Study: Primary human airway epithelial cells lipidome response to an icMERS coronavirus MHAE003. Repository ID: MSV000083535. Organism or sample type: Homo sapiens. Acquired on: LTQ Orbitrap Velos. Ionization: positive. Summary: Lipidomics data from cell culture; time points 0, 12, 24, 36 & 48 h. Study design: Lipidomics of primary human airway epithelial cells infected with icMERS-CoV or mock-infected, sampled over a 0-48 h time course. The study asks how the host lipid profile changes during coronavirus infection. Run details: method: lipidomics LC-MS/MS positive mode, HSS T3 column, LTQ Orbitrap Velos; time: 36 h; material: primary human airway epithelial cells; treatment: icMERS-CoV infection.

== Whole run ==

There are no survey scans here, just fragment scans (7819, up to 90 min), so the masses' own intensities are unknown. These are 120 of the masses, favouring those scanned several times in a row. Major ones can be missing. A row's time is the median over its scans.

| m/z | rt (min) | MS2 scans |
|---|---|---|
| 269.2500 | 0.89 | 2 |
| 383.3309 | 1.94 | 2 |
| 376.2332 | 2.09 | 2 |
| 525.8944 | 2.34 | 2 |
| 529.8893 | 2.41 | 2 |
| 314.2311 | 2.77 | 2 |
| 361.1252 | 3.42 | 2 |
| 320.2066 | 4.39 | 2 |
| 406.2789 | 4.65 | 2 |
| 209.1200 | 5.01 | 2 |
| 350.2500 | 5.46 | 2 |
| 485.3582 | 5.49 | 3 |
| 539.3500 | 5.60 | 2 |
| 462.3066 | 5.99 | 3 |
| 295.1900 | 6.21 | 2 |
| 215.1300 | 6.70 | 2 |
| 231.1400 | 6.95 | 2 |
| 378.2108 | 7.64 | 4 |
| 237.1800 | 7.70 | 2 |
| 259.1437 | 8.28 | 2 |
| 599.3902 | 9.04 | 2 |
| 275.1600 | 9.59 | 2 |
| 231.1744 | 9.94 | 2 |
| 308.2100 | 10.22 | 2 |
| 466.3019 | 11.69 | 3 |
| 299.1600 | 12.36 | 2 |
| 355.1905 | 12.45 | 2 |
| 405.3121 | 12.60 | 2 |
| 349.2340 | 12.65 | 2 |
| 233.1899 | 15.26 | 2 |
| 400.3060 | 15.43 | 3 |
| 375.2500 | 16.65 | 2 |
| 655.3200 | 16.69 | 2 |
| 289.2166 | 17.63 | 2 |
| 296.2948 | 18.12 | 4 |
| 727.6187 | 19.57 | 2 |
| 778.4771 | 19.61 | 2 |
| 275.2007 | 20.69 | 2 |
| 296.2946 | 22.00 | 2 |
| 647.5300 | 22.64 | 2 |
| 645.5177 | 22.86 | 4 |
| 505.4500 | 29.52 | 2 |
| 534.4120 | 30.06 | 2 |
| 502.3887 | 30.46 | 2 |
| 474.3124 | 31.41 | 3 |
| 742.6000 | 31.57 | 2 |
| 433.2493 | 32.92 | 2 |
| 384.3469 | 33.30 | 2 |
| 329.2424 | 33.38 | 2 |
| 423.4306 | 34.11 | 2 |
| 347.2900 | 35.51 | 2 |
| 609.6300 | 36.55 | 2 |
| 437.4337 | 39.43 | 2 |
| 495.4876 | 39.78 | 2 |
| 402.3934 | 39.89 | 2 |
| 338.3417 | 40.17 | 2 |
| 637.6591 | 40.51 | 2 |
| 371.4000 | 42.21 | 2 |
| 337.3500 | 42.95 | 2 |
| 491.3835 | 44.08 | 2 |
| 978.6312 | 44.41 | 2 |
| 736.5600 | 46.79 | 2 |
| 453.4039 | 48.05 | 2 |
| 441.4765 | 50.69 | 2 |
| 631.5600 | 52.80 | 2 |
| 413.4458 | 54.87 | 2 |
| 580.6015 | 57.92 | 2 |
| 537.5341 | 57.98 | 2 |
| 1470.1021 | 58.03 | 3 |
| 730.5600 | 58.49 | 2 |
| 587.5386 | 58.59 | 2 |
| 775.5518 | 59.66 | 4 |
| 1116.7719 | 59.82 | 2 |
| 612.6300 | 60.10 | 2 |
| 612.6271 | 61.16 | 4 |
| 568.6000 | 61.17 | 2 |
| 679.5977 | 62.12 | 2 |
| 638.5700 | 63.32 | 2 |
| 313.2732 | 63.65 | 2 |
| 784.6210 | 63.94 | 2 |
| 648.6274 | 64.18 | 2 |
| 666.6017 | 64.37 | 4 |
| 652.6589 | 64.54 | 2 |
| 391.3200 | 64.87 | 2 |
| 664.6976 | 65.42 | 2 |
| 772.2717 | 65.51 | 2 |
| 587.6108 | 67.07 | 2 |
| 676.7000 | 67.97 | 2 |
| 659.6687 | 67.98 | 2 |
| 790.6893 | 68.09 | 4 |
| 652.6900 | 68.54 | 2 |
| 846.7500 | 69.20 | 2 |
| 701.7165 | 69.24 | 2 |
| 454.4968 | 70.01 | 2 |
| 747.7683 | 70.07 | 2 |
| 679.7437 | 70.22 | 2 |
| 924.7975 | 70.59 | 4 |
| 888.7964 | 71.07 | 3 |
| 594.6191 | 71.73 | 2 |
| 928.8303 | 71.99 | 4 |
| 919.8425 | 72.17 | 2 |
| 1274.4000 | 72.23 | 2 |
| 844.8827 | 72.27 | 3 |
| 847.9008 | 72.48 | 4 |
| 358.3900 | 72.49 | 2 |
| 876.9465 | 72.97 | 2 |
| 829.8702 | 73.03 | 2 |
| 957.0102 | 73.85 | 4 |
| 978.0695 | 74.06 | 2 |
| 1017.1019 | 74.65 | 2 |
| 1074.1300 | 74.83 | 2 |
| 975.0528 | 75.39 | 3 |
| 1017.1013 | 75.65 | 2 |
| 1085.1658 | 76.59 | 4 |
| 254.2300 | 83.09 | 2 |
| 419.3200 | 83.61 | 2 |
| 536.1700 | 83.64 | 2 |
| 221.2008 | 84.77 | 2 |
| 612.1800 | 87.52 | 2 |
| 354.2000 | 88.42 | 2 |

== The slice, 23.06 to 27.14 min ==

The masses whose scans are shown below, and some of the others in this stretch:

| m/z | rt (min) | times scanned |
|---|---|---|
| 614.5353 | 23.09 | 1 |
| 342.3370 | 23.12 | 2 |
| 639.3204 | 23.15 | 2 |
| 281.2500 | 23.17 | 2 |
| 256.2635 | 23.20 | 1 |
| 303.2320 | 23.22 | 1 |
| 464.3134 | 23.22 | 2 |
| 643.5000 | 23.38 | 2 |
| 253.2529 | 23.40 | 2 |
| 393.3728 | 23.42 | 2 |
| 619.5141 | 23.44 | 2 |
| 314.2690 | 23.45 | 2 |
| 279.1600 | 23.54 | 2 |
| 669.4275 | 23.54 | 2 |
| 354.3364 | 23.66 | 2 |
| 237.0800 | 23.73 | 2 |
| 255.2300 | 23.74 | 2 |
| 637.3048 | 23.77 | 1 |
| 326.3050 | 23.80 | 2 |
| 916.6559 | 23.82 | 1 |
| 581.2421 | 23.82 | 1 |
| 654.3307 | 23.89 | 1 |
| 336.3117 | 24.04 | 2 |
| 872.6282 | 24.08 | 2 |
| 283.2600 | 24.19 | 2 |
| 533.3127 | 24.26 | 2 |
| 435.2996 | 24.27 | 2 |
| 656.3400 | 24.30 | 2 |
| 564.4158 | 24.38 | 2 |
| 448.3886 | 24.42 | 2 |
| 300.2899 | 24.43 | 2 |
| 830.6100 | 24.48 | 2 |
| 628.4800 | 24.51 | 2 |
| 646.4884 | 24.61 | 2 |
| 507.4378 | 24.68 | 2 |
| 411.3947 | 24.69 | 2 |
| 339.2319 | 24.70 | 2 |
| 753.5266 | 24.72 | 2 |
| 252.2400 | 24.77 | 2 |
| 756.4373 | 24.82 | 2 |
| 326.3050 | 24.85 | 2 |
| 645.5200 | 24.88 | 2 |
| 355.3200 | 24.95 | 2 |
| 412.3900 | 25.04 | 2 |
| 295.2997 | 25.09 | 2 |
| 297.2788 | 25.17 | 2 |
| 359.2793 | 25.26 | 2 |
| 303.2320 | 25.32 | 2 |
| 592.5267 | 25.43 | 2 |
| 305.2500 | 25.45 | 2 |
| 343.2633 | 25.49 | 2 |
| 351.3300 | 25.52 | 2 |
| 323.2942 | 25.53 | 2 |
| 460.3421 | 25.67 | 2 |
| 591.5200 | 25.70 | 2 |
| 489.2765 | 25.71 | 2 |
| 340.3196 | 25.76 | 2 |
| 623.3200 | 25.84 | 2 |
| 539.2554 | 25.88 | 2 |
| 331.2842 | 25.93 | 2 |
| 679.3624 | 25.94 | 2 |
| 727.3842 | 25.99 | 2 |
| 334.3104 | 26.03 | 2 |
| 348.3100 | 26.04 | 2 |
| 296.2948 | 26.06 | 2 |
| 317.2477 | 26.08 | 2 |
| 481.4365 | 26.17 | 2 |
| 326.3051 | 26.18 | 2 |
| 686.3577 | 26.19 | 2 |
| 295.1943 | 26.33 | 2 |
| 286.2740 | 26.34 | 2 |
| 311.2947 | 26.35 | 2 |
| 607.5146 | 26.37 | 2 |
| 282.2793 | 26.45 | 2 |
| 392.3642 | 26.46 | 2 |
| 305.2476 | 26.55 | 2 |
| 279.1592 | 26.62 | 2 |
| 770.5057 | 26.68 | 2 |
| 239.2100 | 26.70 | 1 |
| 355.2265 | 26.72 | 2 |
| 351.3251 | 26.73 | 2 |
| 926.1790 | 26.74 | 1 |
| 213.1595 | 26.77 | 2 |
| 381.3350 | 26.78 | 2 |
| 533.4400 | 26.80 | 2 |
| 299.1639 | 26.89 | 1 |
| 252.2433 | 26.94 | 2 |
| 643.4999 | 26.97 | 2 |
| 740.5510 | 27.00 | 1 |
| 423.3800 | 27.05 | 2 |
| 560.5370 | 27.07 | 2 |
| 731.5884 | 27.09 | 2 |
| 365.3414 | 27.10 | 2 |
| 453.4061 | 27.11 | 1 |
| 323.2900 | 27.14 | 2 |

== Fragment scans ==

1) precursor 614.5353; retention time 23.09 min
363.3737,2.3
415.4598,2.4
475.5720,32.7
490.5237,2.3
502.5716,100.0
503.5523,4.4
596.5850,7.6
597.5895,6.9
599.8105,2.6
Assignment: Likely inorganic or metal-containing ion. A better scan would help confirm this. Confidence 0.76.

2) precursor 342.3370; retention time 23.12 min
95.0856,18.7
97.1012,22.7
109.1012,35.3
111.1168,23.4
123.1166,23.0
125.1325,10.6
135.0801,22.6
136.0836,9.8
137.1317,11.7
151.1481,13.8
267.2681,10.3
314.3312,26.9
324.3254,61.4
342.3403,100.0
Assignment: Tentative composition C21H44NO2+. Confidence 0.64.
Annotated peaks:
- 95.0856 C7H11+
- 97.1012 C7H13+
- 109.1012 C8H13+
- 111.1168 C8H15+
- 123.1166 C9H15+
- 125.1325 C9H17+
- 137.1317 C10H17+
- 151.1481 C11H19+
- 267.2681 C18H35O+ (C3H9NO lost)
- 324.3254 C21H42NO+ (H2O lost)
- 342.3403 C21H44NO2+ (precursor)

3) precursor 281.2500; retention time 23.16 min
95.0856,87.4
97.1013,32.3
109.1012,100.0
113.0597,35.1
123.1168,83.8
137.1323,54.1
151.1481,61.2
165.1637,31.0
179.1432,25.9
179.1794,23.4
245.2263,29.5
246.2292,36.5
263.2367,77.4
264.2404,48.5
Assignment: No confident formula. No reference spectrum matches.

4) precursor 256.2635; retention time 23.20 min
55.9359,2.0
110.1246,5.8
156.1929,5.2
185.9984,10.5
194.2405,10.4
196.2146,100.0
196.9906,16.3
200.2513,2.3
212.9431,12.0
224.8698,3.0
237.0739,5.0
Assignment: Tentative composition C16H34NO+. A better scan would help confirm this. Much of the strong signal is not assigned to this ion.

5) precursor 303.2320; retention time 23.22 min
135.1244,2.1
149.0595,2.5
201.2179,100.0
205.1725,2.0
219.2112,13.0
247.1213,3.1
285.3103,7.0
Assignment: The ion is C20H31O2+. A better scan would help confirm this. Much of the strong signal is not assigned to this ion.

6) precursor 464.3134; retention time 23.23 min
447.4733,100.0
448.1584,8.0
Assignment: The ion is C23H47NO6P+. A better scan would help confirm this. Much of the strong signal is not assigned to this ion.

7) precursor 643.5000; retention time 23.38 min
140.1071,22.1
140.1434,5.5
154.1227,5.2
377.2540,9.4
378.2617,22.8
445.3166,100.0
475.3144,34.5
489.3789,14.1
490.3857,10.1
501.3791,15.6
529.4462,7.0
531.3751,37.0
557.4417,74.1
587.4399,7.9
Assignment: Likely inorganic or metal-containing ion. A better scan would help confirm this. Confidence 0.78.

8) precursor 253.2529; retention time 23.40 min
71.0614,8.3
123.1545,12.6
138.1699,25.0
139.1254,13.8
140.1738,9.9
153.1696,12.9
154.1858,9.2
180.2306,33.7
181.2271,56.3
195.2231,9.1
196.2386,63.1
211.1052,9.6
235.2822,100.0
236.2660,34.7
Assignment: No confident formula. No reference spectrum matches.

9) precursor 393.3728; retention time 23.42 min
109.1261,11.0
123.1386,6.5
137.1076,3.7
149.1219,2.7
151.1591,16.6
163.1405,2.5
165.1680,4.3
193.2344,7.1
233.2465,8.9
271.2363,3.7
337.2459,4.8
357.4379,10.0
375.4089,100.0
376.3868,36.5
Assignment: Tentative composition C26H49O2+. A better scan would help confirm this. Much of the strong signal is not assigned to this ion.

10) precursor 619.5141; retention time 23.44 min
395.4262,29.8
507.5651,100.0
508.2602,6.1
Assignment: Likely inorganic or metal-containing ion. A better scan would help confirm this. Confidence 0.78.

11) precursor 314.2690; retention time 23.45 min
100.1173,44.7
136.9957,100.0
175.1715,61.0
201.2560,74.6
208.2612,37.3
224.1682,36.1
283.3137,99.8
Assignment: Tentative composition C18H36NO3+. Much of the strong signal is not assigned to this ion.

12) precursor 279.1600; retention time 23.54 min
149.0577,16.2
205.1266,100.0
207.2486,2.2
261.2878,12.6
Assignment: Tentative composition C16H23O4+. A better scan would help confirm this. Much of the strong signal is not assigned to this ion.

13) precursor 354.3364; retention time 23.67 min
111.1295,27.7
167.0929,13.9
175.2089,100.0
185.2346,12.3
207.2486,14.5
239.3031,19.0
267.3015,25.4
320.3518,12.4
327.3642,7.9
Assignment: The ion is C22H44NO2+. A better scan would help confirm this. Much of the strong signal is not assigned to this ion.

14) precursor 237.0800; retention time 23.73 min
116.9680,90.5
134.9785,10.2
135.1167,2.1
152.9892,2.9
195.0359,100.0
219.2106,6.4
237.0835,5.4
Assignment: Likely inorganic or metal-containing ion. Confidence 0.93.

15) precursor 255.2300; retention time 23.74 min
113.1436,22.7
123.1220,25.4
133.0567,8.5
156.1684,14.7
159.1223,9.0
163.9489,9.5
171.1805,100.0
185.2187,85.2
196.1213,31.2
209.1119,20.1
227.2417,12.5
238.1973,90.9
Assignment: Tentative composition C16H31O2+. A better scan would help confirm this. Much of the strong signal is not assigned to this ion.

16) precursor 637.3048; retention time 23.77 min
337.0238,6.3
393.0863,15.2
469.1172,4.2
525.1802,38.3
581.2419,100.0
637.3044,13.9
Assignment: Tentative composition C33H51O8P2+. Another ion of the same compound would help confirm this. Confidence 0.65.
Annotated peaks:
- 393.0863 C15H23O8P2+
- 469.1172 C21H27O8P2+ (C12H24 lost)
- 525.1802 C25H35O8P2+ (C8H16 lost)
- 581.2419 C29H43O8P2+ (C4H8 lost)
- 637.3044 C33H51O8P2+ (precursor)

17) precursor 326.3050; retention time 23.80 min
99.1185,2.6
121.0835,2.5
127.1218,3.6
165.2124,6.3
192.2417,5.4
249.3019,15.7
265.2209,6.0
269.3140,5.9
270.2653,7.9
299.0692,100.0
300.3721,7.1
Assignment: The ion is C20H40NO2+. Much of the strong signal is not assigned to this ion.

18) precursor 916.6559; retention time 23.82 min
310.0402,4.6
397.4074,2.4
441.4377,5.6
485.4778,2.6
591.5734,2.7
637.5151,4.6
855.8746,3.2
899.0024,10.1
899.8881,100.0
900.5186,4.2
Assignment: Tentative composition C46H94NO16+. A better scan would help confirm this. Much of the strong signal is not assigned to this ion.

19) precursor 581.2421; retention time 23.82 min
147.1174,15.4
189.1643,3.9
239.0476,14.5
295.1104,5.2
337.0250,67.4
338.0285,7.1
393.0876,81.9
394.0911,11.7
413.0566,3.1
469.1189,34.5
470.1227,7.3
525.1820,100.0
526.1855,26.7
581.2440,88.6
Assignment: Mass differences fit C4H8 to 525.1820. By mass alone: 147.1174 C11H15+. No confident formula. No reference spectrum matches.

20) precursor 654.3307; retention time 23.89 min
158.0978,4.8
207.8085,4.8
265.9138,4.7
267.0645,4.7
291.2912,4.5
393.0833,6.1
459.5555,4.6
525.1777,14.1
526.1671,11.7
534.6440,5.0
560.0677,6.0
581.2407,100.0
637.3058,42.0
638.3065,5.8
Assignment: Tentative composition C33H54NO8P2+. Confidence 0.58.
Annotated peaks:
- 393.0833 C15H23O8P2+
- 525.1777 C25H35O8P2+ (C8H19N lost)
- 581.2407 C29H43O8P2+ (C4H11N lost)
- 637.3058 C33H51O8P2+ (NH3 lost)
Possible structures for C33H50O8P2 [M+NH4]+ (probability):
- 0.33 CC(C)(C)c1ccc(OP2(=O)OCC3(CO2)COP(=O)(Oc2ccc(C(C)(C)C)cc2C(C)(C)C)OC3)c(C(C)(C)C)c1
- 0.67 none of these

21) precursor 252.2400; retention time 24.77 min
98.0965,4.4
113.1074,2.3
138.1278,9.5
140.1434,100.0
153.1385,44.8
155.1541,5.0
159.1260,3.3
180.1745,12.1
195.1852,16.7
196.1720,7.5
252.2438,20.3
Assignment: No confident formula. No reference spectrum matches.

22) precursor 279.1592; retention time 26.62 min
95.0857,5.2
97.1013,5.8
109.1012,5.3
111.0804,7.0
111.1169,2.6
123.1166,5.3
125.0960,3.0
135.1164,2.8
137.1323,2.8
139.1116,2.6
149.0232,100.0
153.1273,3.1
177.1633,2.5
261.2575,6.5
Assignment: C16H23O4+; most likely C16H22O4 as [M+H]+. No structure assigned. Confidence 1.00. Likely class: Benzene and substituted derivatives.
Annotated peaks:
- 95.0857 C7H11+ (C9H12O4 lost)
- 97.1013 C7H13+ (C9H10O4 lost)
- 109.1012 C8H13+ (C8H10O4 lost)
- 111.0804 C7H11O+ (C9H12O3 lost)
- 123.1166 C9H15+ (C7H8O4 lost)
- 149.0232 C8H5O3+ (C8H18O lost)
Possible structures for C16H22O4 [M+H]+ (probability):
- 0.17 Diisobutyl phthalate, CC(C)COC(=O)c1ccccc1C(=O)OCC(C)C
- 0.14 Dibutyl phthalate, CCCCOC(=O)c1ccccc1C(=O)OCCCC
- 0.13 Octyl hydrogen phthalate, CCCCCCCCOC(=O)c1ccccc1C(=O)O
- 0.08 MEHP, CCCCC(CC)COC(=O)c1ccccc1C(=O)O
- 0.48 none of these

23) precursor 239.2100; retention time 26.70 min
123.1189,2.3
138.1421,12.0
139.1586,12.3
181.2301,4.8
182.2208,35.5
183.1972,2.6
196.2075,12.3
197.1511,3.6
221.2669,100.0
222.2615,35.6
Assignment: Tentative composition C14H27N2O+. A better scan would help confirm this. Much of the strong signal is not assigned to this ion.

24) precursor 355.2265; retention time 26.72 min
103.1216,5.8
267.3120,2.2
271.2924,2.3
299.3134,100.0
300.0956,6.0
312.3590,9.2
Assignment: Tentative composition C23H31O3+. A better scan would help confirm this. Much of the strong signal is not assigned to this ion.

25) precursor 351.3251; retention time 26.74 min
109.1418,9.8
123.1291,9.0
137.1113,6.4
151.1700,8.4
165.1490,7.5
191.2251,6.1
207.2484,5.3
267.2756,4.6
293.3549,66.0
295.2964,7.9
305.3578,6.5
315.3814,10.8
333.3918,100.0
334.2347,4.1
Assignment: The ion is C23H43O2+. A better scan would help confirm this. Much of the strong signal is not assigned to this ion.

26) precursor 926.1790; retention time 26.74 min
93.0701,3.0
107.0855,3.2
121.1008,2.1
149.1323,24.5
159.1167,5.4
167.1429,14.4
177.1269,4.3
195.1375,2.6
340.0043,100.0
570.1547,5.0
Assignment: By mass alone: 159.1167 C12H15+, 149.1323 C11H17+. No confident formula. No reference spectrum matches.

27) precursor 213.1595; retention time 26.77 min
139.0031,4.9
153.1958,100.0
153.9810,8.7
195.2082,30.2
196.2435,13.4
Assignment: Tentative composition C11H21N2O2+. Much of the strong signal is not assigned to this ion.

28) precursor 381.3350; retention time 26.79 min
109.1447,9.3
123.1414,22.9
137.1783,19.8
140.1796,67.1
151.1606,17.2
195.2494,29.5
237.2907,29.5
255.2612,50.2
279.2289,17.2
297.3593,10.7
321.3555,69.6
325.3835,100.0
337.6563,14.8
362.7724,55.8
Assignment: The ion is C24H45O3+. A better scan would help confirm this. Much of the strong signal is not assigned to this ion.

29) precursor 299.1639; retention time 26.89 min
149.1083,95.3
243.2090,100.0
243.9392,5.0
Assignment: Tentative composition C19H23O3+. A better scan would help confirm this. Much of the strong signal is not assigned to this ion.

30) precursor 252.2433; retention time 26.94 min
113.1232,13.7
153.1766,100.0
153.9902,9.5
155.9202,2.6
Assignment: The ion is C15H30N3+. A better scan would help confirm this. Much of the strong signal is not assigned to this ion.

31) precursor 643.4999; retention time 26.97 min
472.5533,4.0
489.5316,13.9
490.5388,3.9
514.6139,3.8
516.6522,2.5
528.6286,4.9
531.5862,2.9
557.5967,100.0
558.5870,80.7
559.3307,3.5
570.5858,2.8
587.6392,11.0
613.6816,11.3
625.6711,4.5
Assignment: Likely inorganic or metal-containing ion. Confidence 0.80.

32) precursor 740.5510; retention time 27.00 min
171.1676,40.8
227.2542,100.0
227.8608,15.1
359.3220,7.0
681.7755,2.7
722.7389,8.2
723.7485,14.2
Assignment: Tentative composition C38H78NO12+. A better scan would help confirm this. Much of the strong signal is not assigned to this ion.

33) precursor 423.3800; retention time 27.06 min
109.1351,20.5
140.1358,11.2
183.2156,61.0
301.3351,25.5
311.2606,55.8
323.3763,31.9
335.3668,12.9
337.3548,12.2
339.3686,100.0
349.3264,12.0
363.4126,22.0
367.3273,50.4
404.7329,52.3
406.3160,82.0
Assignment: The ion is C27H51O3+. A better scan would help confirm this. Much of the strong signal is not assigned to this ion.

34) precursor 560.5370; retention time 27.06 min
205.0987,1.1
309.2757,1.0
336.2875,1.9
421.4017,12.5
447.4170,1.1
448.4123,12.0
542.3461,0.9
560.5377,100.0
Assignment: Candidate ion formulas, none certain: C37H70NO2+ 0.59. Assuming C37H70NO2+: assigned ions: 448.4123 C29H54NO2+, 447.4170 C30H55O2+, 421.4017 C28H53O2+, 336.2875 C21H38NO2+. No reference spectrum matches.

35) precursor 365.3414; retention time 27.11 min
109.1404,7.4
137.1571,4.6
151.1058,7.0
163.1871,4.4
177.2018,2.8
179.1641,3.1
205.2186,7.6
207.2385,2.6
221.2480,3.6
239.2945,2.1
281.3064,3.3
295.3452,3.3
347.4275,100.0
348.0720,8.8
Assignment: The ion is C24H45O2+. A better scan would help confirm this. Much of the strong signal is not assigned to this ion.

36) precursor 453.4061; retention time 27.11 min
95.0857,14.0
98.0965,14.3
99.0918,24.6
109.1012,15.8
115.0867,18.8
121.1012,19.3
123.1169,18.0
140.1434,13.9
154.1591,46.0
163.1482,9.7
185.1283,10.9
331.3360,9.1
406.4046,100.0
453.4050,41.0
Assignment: Candidate ion formulas, none certain: C27H53N2O3+ 0.65. Top candidate: [M+H]+ of C27H52N2O3. Assuming C27H53N2O3+: fragment formulas: 331.3360 C24H43+, 185.1283 C9H17N2O2+, 163.1482 C12H19+, 154.1591 C10H20N+, 140.1434 C9H18N+, 123.1169 C9H15+, 121.1012 C9H13+, 115.0867 C5H11N2O+, 109.1012 C8H13+, 99.0918 C5H11N2+, 98.0965 C6H12N+, 95.0857 C7H11+. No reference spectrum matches.

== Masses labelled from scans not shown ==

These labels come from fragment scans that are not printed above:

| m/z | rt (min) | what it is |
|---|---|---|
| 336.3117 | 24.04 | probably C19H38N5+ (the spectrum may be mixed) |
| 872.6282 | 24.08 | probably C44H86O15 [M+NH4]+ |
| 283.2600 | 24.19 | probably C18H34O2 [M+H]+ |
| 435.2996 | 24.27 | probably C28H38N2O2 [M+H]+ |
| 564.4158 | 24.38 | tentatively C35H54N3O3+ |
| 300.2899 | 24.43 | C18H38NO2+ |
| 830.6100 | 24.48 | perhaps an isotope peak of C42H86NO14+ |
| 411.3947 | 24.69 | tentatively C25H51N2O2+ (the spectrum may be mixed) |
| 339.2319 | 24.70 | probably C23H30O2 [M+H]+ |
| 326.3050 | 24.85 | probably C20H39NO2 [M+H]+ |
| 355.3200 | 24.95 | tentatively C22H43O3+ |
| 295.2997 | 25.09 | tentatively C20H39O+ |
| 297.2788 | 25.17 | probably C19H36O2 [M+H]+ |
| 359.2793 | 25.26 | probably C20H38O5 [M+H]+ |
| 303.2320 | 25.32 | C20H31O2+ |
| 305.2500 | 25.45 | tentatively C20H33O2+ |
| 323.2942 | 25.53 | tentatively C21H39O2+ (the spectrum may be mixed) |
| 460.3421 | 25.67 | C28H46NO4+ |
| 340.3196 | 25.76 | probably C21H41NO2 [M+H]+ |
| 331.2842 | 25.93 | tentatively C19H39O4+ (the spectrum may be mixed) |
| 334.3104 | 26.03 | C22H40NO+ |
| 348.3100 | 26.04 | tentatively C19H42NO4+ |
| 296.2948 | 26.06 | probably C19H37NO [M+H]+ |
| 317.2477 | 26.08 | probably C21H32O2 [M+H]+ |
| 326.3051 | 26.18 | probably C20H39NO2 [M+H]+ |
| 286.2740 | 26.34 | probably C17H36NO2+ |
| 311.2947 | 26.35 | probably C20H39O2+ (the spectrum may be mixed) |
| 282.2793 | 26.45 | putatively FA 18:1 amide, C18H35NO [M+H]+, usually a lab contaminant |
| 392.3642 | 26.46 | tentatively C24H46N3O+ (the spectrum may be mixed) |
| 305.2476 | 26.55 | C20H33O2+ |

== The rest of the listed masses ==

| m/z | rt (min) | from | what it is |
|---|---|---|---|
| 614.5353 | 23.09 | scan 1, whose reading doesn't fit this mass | unknown |
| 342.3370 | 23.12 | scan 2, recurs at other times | tentatively C21H44NO2+ (perhaps background, or a peak's tail) |
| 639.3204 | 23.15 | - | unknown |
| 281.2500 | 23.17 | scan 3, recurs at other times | unknown (perhaps background, or a peak's tail) |
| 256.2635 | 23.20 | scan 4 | tentatively C16H34NO+ (the spectrum may be mixed) |
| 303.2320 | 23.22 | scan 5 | probably C20H31O2+ (the spectrum may be mixed) |
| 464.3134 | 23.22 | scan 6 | probably C23H47NO6P+ (the spectrum may be mixed) |
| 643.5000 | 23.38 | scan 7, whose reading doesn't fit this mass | unknown |
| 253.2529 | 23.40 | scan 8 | unknown |
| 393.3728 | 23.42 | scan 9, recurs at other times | tentatively C26H49O2+ (the spectrum may be mixed) (perhaps background, or a peak's tail) |
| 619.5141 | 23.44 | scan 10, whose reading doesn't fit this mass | unknown |
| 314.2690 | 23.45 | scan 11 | tentatively C18H36NO3+ (the spectrum may be mixed) |
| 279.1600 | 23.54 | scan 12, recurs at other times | tentatively C16H23O4+ (the spectrum may be mixed) (perhaps background, or a peak's tail) |
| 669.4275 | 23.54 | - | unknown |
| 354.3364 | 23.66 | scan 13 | probably C22H44NO2+ (the spectrum may be mixed) |
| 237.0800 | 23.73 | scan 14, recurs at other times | probably an inorganic or metal-containing ion (perhaps background, or a peak's tail) |
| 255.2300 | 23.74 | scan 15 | tentatively C16H31O2+ (the spectrum may be mixed) |
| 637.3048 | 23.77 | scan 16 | tentatively C33H51O8P2+ |
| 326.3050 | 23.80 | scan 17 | probably C20H40NO2+ (the spectrum may be mixed) |
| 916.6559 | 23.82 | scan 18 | tentatively C46H94NO16+ (the spectrum may be mixed) |
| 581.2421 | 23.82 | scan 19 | unknown |
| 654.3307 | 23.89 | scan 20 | tentatively C33H54NO8P2+ |
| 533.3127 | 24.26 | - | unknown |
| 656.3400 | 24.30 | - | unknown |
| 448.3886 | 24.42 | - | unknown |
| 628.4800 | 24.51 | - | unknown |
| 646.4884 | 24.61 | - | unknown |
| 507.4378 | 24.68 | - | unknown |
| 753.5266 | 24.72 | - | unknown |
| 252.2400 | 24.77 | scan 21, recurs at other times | unknown (perhaps background, or a peak's tail) |
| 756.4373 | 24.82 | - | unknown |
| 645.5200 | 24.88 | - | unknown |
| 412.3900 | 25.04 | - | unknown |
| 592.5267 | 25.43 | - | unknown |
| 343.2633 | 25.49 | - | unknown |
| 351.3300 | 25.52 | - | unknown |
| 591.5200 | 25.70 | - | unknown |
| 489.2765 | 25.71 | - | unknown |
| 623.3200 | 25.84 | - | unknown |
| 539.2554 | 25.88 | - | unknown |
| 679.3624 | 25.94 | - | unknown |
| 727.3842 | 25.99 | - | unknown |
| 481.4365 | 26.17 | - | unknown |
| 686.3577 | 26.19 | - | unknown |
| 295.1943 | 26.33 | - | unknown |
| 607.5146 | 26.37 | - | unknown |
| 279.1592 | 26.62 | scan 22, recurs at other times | probably C16H22O4 [M+H]+ (perhaps background, or a peak's tail) |
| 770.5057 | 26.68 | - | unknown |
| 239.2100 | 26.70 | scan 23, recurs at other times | tentatively C14H27N2O+ (the spectrum may be mixed) (perhaps background, or a peak's tail) |
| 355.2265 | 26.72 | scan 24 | tentatively C23H31O3+ (the spectrum may be mixed) |
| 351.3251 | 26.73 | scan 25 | probably C23H43O2+ (the spectrum may be mixed) |
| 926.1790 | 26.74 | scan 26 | unknown |
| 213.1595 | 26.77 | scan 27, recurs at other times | tentatively C11H21N2O2+ (the spectrum may be mixed) (perhaps background, or a peak's tail) |
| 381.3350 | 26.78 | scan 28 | probably C24H45O3+ (the spectrum may be mixed) |
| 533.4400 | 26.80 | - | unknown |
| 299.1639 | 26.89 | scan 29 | tentatively C19H23O3+ (the spectrum may be mixed) |
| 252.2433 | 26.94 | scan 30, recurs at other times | probably C15H30N3+ (the spectrum may be mixed) (perhaps background, or a peak's tail) |
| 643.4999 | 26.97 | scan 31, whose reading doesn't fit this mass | unknown |
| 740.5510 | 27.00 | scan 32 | tentatively C38H78NO12+ (the spectrum may be mixed) |
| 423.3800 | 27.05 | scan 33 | probably C27H51O3+ (the spectrum may be mixed) |
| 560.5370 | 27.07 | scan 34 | unknown |
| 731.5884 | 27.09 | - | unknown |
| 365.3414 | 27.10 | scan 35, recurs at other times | probably C24H45O2+ (the spectrum may be mixed) (perhaps background, or a peak's tail) |
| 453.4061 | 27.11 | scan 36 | unknown |
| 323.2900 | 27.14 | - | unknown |